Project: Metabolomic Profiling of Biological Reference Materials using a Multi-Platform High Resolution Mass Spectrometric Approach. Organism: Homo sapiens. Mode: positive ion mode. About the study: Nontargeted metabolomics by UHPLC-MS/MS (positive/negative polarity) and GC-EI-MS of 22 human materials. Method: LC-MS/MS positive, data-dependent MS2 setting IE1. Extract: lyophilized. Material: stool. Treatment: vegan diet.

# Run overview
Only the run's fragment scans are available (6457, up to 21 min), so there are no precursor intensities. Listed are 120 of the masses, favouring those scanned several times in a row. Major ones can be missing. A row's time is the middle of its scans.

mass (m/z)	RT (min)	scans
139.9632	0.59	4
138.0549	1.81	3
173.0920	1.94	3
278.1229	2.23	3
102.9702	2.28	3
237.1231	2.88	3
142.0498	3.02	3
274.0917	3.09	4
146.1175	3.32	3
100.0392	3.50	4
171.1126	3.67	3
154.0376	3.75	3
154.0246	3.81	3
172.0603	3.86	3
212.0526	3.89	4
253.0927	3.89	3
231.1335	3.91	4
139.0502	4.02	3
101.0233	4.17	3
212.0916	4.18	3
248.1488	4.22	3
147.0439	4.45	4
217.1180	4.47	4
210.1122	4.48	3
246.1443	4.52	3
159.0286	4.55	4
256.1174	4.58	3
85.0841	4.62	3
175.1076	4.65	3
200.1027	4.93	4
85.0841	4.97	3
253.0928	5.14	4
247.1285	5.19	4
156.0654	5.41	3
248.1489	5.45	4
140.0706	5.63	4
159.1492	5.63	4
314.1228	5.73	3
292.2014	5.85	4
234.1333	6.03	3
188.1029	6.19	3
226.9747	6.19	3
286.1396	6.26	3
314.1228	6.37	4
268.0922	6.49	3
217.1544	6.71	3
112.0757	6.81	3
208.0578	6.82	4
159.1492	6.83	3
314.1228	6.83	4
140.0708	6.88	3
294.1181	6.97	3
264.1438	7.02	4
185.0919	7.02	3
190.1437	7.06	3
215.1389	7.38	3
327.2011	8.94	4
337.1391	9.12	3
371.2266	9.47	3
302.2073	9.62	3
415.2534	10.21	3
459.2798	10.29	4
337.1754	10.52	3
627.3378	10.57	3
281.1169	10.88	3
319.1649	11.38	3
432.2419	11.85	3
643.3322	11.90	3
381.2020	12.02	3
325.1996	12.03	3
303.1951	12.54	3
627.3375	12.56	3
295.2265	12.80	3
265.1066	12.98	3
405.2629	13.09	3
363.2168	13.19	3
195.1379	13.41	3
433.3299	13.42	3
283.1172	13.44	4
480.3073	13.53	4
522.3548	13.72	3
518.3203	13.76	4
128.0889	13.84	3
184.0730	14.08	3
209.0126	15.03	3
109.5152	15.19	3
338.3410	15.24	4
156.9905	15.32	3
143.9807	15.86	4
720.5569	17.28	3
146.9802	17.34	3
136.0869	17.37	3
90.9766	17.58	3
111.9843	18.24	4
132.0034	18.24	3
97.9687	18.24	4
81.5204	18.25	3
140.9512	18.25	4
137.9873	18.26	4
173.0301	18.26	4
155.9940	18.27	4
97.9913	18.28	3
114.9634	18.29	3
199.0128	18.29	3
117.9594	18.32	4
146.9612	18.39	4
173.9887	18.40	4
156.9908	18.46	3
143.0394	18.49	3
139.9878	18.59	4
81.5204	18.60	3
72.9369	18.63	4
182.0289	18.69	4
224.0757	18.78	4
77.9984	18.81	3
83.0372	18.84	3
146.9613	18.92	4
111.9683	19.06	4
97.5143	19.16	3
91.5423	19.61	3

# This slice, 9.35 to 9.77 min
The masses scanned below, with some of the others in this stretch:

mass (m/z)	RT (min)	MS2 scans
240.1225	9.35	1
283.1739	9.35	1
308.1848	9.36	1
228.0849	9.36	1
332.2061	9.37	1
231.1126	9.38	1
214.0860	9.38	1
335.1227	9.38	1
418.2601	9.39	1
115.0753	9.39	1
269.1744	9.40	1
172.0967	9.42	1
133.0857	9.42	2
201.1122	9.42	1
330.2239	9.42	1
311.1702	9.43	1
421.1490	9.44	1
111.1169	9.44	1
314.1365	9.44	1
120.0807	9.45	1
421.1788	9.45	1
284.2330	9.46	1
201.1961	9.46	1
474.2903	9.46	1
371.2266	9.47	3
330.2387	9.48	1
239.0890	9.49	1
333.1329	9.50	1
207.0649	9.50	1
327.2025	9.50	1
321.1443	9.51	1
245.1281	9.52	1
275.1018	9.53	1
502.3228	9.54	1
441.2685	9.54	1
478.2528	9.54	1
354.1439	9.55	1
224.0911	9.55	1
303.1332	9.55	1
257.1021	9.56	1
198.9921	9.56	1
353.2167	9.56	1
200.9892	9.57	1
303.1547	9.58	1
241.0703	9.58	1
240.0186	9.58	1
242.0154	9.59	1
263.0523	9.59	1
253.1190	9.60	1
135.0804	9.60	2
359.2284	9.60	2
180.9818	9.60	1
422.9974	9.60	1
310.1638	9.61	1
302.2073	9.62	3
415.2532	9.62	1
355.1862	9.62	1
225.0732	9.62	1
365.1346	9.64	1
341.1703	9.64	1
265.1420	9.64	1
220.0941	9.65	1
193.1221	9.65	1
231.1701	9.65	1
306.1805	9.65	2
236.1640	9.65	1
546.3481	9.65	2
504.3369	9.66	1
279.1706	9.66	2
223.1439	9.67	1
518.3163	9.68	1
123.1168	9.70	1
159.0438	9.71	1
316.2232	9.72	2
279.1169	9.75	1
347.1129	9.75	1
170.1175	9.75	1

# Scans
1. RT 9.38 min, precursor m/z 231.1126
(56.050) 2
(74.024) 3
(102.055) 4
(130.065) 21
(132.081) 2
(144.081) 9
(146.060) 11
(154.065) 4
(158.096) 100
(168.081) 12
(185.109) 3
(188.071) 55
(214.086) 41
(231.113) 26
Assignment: Neutral losses: H3N (ammonia) to 214.086. C13H14N2O2, seen as [M+H]+. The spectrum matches Tetrahydroharman-3-carboxylic acid, CC1NC(C(=O)O)Cc2c1[nH]c1ccccc21 (MSI level 2). Compound class: Alkaloids and derivatives / Harmala alkaloids.

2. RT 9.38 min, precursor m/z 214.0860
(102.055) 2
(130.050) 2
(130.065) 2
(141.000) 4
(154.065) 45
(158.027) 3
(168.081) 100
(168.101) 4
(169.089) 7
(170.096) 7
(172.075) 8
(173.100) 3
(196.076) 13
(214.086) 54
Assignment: Appears at about the same time as scan 1, and the two masses fit one molecule, C13H14N2O2, as [M+H]+ there and [M+H-NH3]+ here. That would make the ion C13H12NO2+.

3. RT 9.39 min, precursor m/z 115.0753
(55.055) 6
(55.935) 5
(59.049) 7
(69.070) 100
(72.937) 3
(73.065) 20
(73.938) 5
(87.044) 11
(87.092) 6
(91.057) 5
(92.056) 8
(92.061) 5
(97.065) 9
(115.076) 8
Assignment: Peaks explained: 97.065 C6H9O+, 87.044 C4H7O2+, 73.065 C4H9O+, 69.070 C5H9+, 59.049 C3H7O+, 55.055 C4H7+. Likely formula C6H10O2 ([M+H]+, ion C6H11O2+). (p = 0.96). Likely class: Lactones.
Chance of each structure for C6H10O2 [M+H]+:
  Caprolactone, O=C1CCCCCO1 (26%)
  other (74%)

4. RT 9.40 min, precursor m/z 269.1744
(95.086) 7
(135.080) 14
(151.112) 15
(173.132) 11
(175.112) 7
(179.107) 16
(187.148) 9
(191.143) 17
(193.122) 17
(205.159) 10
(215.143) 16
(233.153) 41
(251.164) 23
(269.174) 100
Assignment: Likely formula C15H24O4 ([M+H]+, ion C15H25O4+). (p = 0.88).
Chance of each structure for C15H24O4 [M+H]+:
  Deoxydihydro-artemisinin, CC1CCC2C(C)C(O)OC3OC4(C)CCC1C32O4 (10%)
  CC1CCC2C(C)COC3OC4(C)CCC1C32OO4 (3%)
  other (87%)

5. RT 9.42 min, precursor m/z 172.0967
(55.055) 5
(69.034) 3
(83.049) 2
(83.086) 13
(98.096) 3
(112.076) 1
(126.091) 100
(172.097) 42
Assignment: Likely formula C8H13NO3 ([M+H]+, ion C8H14NO3+). (p = 0.91) Likely class: Carboxylic acids and derivatives.

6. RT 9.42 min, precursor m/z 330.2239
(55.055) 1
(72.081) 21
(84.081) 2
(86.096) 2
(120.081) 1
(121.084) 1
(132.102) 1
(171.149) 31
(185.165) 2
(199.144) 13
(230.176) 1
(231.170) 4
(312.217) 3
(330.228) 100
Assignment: Low-mass fragments fit 86.096 C5H12N+, 72.081 C4H10N+.

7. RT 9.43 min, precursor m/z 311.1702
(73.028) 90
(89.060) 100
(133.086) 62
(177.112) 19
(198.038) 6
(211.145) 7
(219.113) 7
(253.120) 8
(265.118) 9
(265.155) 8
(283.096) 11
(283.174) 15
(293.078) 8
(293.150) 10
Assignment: Assigned product ions: 177.112 C8H17O4+, 133.086 C6H13O3+, 89.060 C4H9O2+, 73.028 C3H5O2+. Tentatively O=COCCOCCOCCOCCOCCOCCO (C13H26O8, [M+H]+). (p = 0.69). Likely class: Carboxylic acids and derivatives.
Chance of each structure for C13H26O8 [M+H]+:
  O=COCCOCCOCCOCCOCCOCCO (69%)
  O=C(O)CCOCCOCCOCCOCCOCCO (3%)
  other (28%)

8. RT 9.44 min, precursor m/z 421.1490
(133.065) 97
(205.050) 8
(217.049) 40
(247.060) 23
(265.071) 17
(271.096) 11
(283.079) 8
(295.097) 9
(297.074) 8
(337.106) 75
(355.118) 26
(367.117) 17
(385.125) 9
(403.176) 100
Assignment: Precursor loses 3 H2O to 367.117. Likely formula C21H24O9 ([M+H]+, ion C21H25O9+). (p = 0.90).
Chance of each structure for C21H24O9 [M+H]+:
  OCC1OC(c2c(O)cc3c(c2O)CCC(c2ccc(O)cc2)O3)C(O)C(O)C1O (in silico) (11%)
  other (89%)

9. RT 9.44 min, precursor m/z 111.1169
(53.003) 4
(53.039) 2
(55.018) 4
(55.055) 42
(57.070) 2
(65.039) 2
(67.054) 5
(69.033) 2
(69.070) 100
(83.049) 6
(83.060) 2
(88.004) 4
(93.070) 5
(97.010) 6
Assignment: Peaks explained: 69.070 C5H9+, 67.054 C5H7+, 55.055 C4H7+. Ion formula C8H15+; adduct and structure open. (p = 1.00)

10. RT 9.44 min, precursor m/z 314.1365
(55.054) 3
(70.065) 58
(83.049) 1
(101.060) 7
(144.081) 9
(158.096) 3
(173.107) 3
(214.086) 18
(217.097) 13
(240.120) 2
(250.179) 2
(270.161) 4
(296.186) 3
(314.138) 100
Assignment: Low-mass fragments fit 173.107 C11H13N2+, 158.096 C11H12N+, 144.081 C10H10N+, 101.060 C5H9O2+, 70.065 C4H8N+.

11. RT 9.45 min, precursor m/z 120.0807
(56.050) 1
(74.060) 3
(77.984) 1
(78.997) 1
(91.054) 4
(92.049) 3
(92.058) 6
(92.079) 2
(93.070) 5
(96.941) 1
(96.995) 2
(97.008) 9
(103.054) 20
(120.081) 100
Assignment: Ion formula C8H10N+; adduct and structure open. (p = 1.00)

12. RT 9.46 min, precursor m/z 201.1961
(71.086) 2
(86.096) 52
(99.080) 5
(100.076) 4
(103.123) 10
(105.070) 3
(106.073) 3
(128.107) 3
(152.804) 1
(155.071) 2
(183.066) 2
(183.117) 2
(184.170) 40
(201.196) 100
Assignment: [M+H]+ of C11H24N2O; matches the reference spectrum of C(N)CCCCNC(=O)CCCCC.

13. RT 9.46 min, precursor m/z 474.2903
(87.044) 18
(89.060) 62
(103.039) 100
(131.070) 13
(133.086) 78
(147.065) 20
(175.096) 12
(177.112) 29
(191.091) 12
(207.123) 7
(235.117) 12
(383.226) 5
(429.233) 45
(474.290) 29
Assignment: Fragments: 429.233 C18H37O11+, 177.112 C8H17O4+, 147.065 C6H11O4+, 133.086 C6H13O3+, 103.039 C4H7O3+, 89.060 C4H9O2+. Likely formula C20H40O11 ([M+NH4]+, ion C20H44NO11+). (p = 0.98).
Chance of each structure for C20H40O11 [M+NH4]+:
  CCOC(=O)COCCOCCOCCOCCOCCOCCOCCOCCO (in silico) (19%)
  other (81%)

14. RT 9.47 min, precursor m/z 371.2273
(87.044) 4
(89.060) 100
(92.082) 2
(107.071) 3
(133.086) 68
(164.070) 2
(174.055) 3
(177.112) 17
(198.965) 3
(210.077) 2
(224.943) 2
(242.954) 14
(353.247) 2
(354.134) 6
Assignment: C16H34O9, seen as [M+H]+; assigned to Octaethylene glycol, OCCOCCOCCOCCOCCOCCOCCOCCO. (p = 0.90). Likely class: Organooxygen compounds.
Chance of each structure for C16H34O9 [M+H]+:
  Octaethylene glycol, OCCOCCOCCOCCOCCOCCOCCOCCO (90%)
  other (10%)

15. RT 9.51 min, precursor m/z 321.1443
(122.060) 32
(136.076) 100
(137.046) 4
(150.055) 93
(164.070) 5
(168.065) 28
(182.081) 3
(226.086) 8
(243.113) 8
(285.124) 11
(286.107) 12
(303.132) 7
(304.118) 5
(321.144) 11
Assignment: Assigned product ions: 286.107 C16H16NO4+, 285.124 C16H17N2O3+, 168.065 C8H10NO3+, 150.055 C8H8NO2+, 136.076 C8H10NO+, 122.060 C7H8NO+. Best ion formula, uncertain: C16H21N2O5+. (p = 0.56).
Chance of each structure for C16H20N2O5 [M+H]+:
  CC1=C(O)C(=CO)C(CO)=CN1Cc1cnc(C)c(O)c1CO (7%)
  Cc1ncc(Cc2nc(C)c(O)c(CO)c2CO)c(CO)c1O (4%)
  Cc1ncc(CO)c(Cc2nc(C)c(O)c(CO)c2CO)c1O (4%)
  CC1=C(O)C(=CO)C(CO)=CN1Cc1c(CO)cnc(C)c1O (3%)
  other (82%)

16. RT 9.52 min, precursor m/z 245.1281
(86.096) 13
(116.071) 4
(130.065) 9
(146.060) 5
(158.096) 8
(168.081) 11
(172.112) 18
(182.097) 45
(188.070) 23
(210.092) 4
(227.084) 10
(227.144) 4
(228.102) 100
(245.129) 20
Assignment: Ion formula C14H17N2O2+; adduct and structure open. (p = 1.00) Likely class: Harmala alkaloids.

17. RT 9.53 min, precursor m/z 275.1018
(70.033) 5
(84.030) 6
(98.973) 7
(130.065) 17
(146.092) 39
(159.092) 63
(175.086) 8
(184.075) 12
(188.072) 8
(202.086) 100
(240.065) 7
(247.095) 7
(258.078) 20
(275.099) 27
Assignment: Assigned product ions: 240.065 C14H10NO3+, 202.086 C12H12NO2+, 184.075 C12H10NO+, 175.086 C10H11N2O+, 159.092 C10H11N2+, 130.065 C9H8N+. Likely formula C14H14N2O4 ([M+H]+, ion C14H15N2O4+). (p = 0.94).
Chance of each structure for C14H14N2O4 [M+H]+:
  CC1(C(=O)O)NC(C(=O)O)Cc2c1[nH]c1ccccc21 (31%)
  O=C(O)CC1NC(C(=O)O)Cc2c1[nH]c1ccccc21 (in silico) (9%)
  3-(1H-indol-3-yl)-2-(2-oxopropanoylamino)propanoic acid, CC(=O)C(=O)NC(Cc1c[nH]c2ccccc12)C(=O)O (in silico) (3%)
  other (57%)

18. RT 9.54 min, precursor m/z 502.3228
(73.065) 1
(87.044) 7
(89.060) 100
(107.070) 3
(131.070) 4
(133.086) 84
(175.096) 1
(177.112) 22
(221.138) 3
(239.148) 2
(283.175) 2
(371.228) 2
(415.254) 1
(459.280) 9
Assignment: Ion formula C22H48NO11+; adduct and structure open. (p = 1.00).
Chance of each structure:
  NCCOCCOCCOCCOCCOCCOCCOCCOCCOCCOCCO as [M+H]+ (14%)
  C=COCCOCCOCCOCCOCCOCCOCCOCCOCCOCCO as [M+NH4]+ (14%)
  1,4,7,10,13,16,19,22,25,28,31-undecaoxacyclotritriacontane, C1COCCOCCOCCOCCOCCOCCOCCOCCOCCOCCO1 as [M+NH4]+ (6%)
  CC(C)(C)OC(=O)COCCOCCOCCOCCOCCOCCOCCOCCO as [M+NH4]+ (3%)
  other (63%)

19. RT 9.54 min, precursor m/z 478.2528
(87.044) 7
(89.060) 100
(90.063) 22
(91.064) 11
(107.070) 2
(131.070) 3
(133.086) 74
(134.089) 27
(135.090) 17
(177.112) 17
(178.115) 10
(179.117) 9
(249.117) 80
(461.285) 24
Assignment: Low-mass fragments fit 133.086 C6H13O3+, 89.060 C4H9O2+, 87.044 C4H7O2+.

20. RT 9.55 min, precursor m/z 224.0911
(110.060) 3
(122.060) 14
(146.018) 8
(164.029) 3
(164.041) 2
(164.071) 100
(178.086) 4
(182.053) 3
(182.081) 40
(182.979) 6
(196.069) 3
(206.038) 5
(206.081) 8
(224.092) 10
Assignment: Likely formula C11H13NO4 ([M+H]+, ion C11H14NO4+). (p = 0.96). Likely class: Phenylpropanoic acids.
Chance of each structure for C11H13NO4 [M+H]+:
  3-(3-acetamido-4-hydroxyphenyl)propanoic acid, CC(=O)Nc1cc(CCC(=O)O)ccc1O (26%)
  other (74%)

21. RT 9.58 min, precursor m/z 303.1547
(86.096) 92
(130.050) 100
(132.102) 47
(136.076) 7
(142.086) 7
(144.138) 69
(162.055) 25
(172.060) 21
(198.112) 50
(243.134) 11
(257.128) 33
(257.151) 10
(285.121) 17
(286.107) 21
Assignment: Likely formula C13H22N2O6 ([M+H]+, ion C13H23N2O6+). (p = 0.99). Likely class: Carboxylic acids and derivatives.
Chance of each structure for C13H22N2O6 [M+H]+:
  CC(=O)NC(CCC(=O)NC(CC(C)C)C(=O)O)C(=O)O (in silico) (8%)
  CCC(C)C(NC(=O)CCC(NC(C)=O)C(=O)O)C(=O)O (in silico) (3%)
  other (89%)

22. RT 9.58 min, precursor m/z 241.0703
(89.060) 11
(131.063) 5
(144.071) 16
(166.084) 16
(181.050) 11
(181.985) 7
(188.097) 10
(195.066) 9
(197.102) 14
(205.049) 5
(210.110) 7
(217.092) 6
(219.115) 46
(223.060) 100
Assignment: Precursor loses H2O to 223.060, C2H4O2 to 181.050. Fragment formulas: 223.060 C11H11O5+, 205.049 C11H9O4+, 195.066 C10H11O4+, 181.050 C9H9O4+, 89.060 C4H9O2+. Likely formula C11H12O6 ([M+H]+, ion C11H13O6+). (p = 0.90)

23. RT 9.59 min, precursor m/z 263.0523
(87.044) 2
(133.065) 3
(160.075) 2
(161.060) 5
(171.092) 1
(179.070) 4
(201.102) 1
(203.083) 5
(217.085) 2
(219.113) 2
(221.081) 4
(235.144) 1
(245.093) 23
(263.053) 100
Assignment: Appears at about the same time as scan 22, and together they fit one molecule, C11H12O6, as [M+H]+ there and [M+Na]+ here. So this ion is probably C11H12NaO6+.

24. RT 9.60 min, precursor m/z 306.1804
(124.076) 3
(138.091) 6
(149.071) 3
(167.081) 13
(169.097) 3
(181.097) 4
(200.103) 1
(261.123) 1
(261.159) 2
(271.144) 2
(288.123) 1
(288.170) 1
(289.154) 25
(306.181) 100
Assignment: Best ion formula, uncertain: C16H24N3O3+. (p = 0.86)

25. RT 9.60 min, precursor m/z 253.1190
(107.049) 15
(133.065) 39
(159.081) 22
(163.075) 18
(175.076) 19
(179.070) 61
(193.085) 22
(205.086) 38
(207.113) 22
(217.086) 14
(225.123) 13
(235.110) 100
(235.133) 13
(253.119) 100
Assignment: Precursor loses H2O to 235.110, CO to 225.123, CH2O2 to 207.113. Best ion formula, uncertain: C12H17N2O4+. This ion alone may not settle the call. (p = 0.76)

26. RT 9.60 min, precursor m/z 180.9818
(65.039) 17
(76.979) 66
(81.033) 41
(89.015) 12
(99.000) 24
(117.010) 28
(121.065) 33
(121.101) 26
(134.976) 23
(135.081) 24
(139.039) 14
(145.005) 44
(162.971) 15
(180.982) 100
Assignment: Precursor loses H2O to 162.971, HCl to 145.005, CH2O2 to 134.976. Best ion formula, uncertain: C6H7Cl2O2+. (p = 0.77).
Chance of each structure for C6H6Cl2O2 [M+H]+:
  1,6-dichlorohex-3-ene-2,5-dione, O=C(C=CC(=O)CCl)CCl (36%)
  4-chlorobut-2-ynyl 2-chloroacetate, O=C(CCl)OCC#CCCl (4%)
  4-(chloromethyl)-3-(chloromethylidene)oxolan-2-one, O=C1OCC(CCl)C1=CCl (3%)
  other (57%)

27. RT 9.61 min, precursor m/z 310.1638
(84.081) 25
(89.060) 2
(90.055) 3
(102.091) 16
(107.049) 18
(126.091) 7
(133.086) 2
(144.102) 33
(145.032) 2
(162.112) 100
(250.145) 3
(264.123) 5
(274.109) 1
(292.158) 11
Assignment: Ion formula C16H24NO5+; adduct and structure open. (p = 0.99)

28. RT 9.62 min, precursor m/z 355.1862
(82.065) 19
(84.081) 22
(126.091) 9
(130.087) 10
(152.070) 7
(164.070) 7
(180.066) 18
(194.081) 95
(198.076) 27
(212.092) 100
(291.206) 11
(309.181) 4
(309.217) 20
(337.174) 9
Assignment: Best ion formula, uncertain: C17H27N2O6+. This ion alone may not settle the call. (p = 0.65)

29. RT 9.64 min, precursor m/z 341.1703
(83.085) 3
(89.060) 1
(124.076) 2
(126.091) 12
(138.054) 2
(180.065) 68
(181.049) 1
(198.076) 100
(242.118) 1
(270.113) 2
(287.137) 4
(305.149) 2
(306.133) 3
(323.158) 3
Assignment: Ion formula C16H25N2O6+; adduct and structure open. (p = 0.99)

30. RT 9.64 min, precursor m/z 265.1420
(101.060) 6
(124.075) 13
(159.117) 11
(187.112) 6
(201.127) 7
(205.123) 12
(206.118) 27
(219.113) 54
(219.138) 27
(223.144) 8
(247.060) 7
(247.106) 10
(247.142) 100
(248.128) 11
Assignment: Precursor loses CH2O2 to 219.138. Low-mass fragments fit 159.117 C12H15+, 101.060 C5H9O2+.

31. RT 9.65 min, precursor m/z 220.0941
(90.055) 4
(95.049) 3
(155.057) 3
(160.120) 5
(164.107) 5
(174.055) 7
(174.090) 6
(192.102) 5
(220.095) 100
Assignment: Best ion formula, uncertain: C10H15NNaO3+. This ion alone may not settle the call.

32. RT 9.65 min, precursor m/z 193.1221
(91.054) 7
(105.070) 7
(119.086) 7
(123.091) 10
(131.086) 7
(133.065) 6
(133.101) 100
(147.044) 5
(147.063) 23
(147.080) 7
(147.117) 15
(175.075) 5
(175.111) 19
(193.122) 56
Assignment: Precursor loses H2O to 175.111, CH2O2 to 147.117, C2H4O2 to 133.101. Assigned ions: 175.111 C12H15O+, 147.117 C11H15+, 133.101 C10H13+, 131.086 C10H11+, 119.086 C9H11+, 91.054 C7H7+. [M+H-H2O]+ of C12H18O3; probably Jasmonic acid, CCC=CCC1C(=O)CCC1CC(=O)O or a near isomer. (p = 0.78).
Chance of each structure for C12H18O3 [M+H-H2O]+:
  Jasmonic acid, CCC=CCC1C(=O)CCC1CC(=O)O (36%)
  other (64%)

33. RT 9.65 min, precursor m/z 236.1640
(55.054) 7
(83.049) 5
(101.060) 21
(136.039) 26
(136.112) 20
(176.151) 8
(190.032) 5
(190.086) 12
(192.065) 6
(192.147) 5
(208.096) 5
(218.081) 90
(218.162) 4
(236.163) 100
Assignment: Fragments: 136.039 C7H6NO2+, 101.060 C5H9O2+. Best ion formula, uncertain: C14H22NO2+.

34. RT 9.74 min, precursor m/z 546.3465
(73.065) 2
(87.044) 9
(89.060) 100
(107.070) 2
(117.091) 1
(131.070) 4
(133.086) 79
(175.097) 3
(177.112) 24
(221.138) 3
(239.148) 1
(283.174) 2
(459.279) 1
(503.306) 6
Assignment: Likely formula C24H48O12 ([M+NH4]+, ion C24H52NO12+). (p = 0.87). Likely class: Organooxygen compounds.
Chance of each structure:
  C=COCCOCCOCCOCCOCCOCCOCCOCCOCCOCCOCCO as [M+NH4]+ (32%)
  C1COCCOCCOCCOCCOCCOCCOCCOCCOCCOCCOCCO1 as [M+NH4]+ (7%)
  NCCOCCOCCOCCOCCOCCOCCOCCOCCOCCOCCOCCO as [M+H]+ (5%)
  C=CCOCC(O)COCCOCCOCCOCCOCCOCCOCCOCCOCCO as [M+NH4]+ (in silico) (3%)
  other (53%)

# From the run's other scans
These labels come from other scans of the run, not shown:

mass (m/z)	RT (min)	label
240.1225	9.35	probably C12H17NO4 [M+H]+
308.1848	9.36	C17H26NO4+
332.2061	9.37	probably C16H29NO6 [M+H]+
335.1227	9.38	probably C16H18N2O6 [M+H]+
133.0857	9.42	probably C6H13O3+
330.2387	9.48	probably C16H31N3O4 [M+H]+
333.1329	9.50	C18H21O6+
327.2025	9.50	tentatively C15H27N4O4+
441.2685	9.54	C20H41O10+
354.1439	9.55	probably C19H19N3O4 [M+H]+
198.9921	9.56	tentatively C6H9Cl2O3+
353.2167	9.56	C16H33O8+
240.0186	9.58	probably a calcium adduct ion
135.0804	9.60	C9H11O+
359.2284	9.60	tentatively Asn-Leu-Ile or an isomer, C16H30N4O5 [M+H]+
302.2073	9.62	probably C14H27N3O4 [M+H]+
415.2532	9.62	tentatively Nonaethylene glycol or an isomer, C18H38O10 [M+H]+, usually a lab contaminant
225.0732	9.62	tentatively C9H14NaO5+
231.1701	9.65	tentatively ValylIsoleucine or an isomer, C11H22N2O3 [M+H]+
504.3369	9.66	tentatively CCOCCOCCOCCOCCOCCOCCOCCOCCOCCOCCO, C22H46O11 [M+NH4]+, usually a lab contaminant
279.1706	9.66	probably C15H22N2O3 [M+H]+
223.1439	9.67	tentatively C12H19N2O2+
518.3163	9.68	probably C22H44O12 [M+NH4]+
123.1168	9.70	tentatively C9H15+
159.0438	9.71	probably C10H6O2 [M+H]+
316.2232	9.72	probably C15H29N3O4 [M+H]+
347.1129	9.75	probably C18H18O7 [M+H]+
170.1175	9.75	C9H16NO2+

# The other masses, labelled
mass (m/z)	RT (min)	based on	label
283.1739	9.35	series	probably a PEG-type polymer or detergent, one of a series with steps of C2H4O
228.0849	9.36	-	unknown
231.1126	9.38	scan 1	putatively Tetrahydroharman-3-carboxylic acid, C13H14N2O2 [M+H]+
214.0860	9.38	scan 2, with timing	probably [M+H-NH3]+ of the molecule that gives 231.1126 (putatively Tetrahydroharman-3-carboxylic acid)
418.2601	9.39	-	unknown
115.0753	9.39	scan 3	probably C6H10O2 [M+H]+
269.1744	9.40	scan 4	probably C15H24O4 [M+H]+
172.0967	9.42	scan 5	probably C8H13NO3 [M+H]+
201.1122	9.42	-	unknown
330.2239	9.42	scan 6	unknown
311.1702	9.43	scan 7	tentatively O=COCCOCCOCCOCCOCCOCCO, C13H26O8 [M+H]+, usually a lab contaminant
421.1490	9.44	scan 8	probably C21H24O9 [M+H]+
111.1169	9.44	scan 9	C8H15+
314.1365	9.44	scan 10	unknown
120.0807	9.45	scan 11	C8H10N+
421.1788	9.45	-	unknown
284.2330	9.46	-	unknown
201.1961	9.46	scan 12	putatively CCCCCC(=O)NCCCCCN, C11H24N2O [M+H]+
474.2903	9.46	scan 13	probably C20H40O11 [M+NH4]+
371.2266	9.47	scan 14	Octaethylene glycol, C16H34O9 [M+H]+, usually a lab contaminant
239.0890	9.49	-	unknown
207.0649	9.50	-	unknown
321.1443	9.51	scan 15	tentatively C16H21N2O5+
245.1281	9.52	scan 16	C14H17N2O2+
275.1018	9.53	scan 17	probably C14H14N2O4 [M+H]+
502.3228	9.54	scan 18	C22H48NO11+
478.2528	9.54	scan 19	unknown
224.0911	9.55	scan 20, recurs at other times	probably C11H13NO4 [M+H]+ (perhaps background, or a peak's tail)
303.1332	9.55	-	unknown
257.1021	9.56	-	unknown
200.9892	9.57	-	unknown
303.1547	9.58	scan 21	probably C13H22N2O6 [M+H]+
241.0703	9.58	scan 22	probably C11H12O6 [M+H]+
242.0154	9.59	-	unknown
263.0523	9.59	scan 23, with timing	probably [M+Na]+ of the molecule that gives 241.0703 (C11H12O6)
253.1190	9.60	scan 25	tentatively C12H17N2O4+
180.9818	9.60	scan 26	tentatively C6H7Cl2O2+
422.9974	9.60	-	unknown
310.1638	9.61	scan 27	C16H24NO5+
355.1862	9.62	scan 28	tentatively C17H27N2O6+
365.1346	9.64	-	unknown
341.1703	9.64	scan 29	C16H25N2O6+
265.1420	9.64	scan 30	unknown
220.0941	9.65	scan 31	tentatively C10H15NNaO3+
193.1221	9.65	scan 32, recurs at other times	likely Jasmonic acid or an isomer, C12H18O3 [M+H-H2O]+ (perhaps background, or a peak's tail)
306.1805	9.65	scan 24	tentatively C16H24N3O3+
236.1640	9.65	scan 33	tentatively C14H22NO2+
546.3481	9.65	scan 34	probably C24H48O12 [M+NH4]+
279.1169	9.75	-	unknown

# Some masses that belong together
- At 9.38 min, 2 masses probably come from one molecule, putatively Tetrahydroharman-3-carboxylic acid (C13H14N2O2): 231.1126 [M+H]+ and 214.0860 [M+H-NH3]+.
- At 9.58 min, 2 masses probably come from one molecule, C11H12O6: 241.0703 [M+H]+ and 263.0523 [M+Na]+.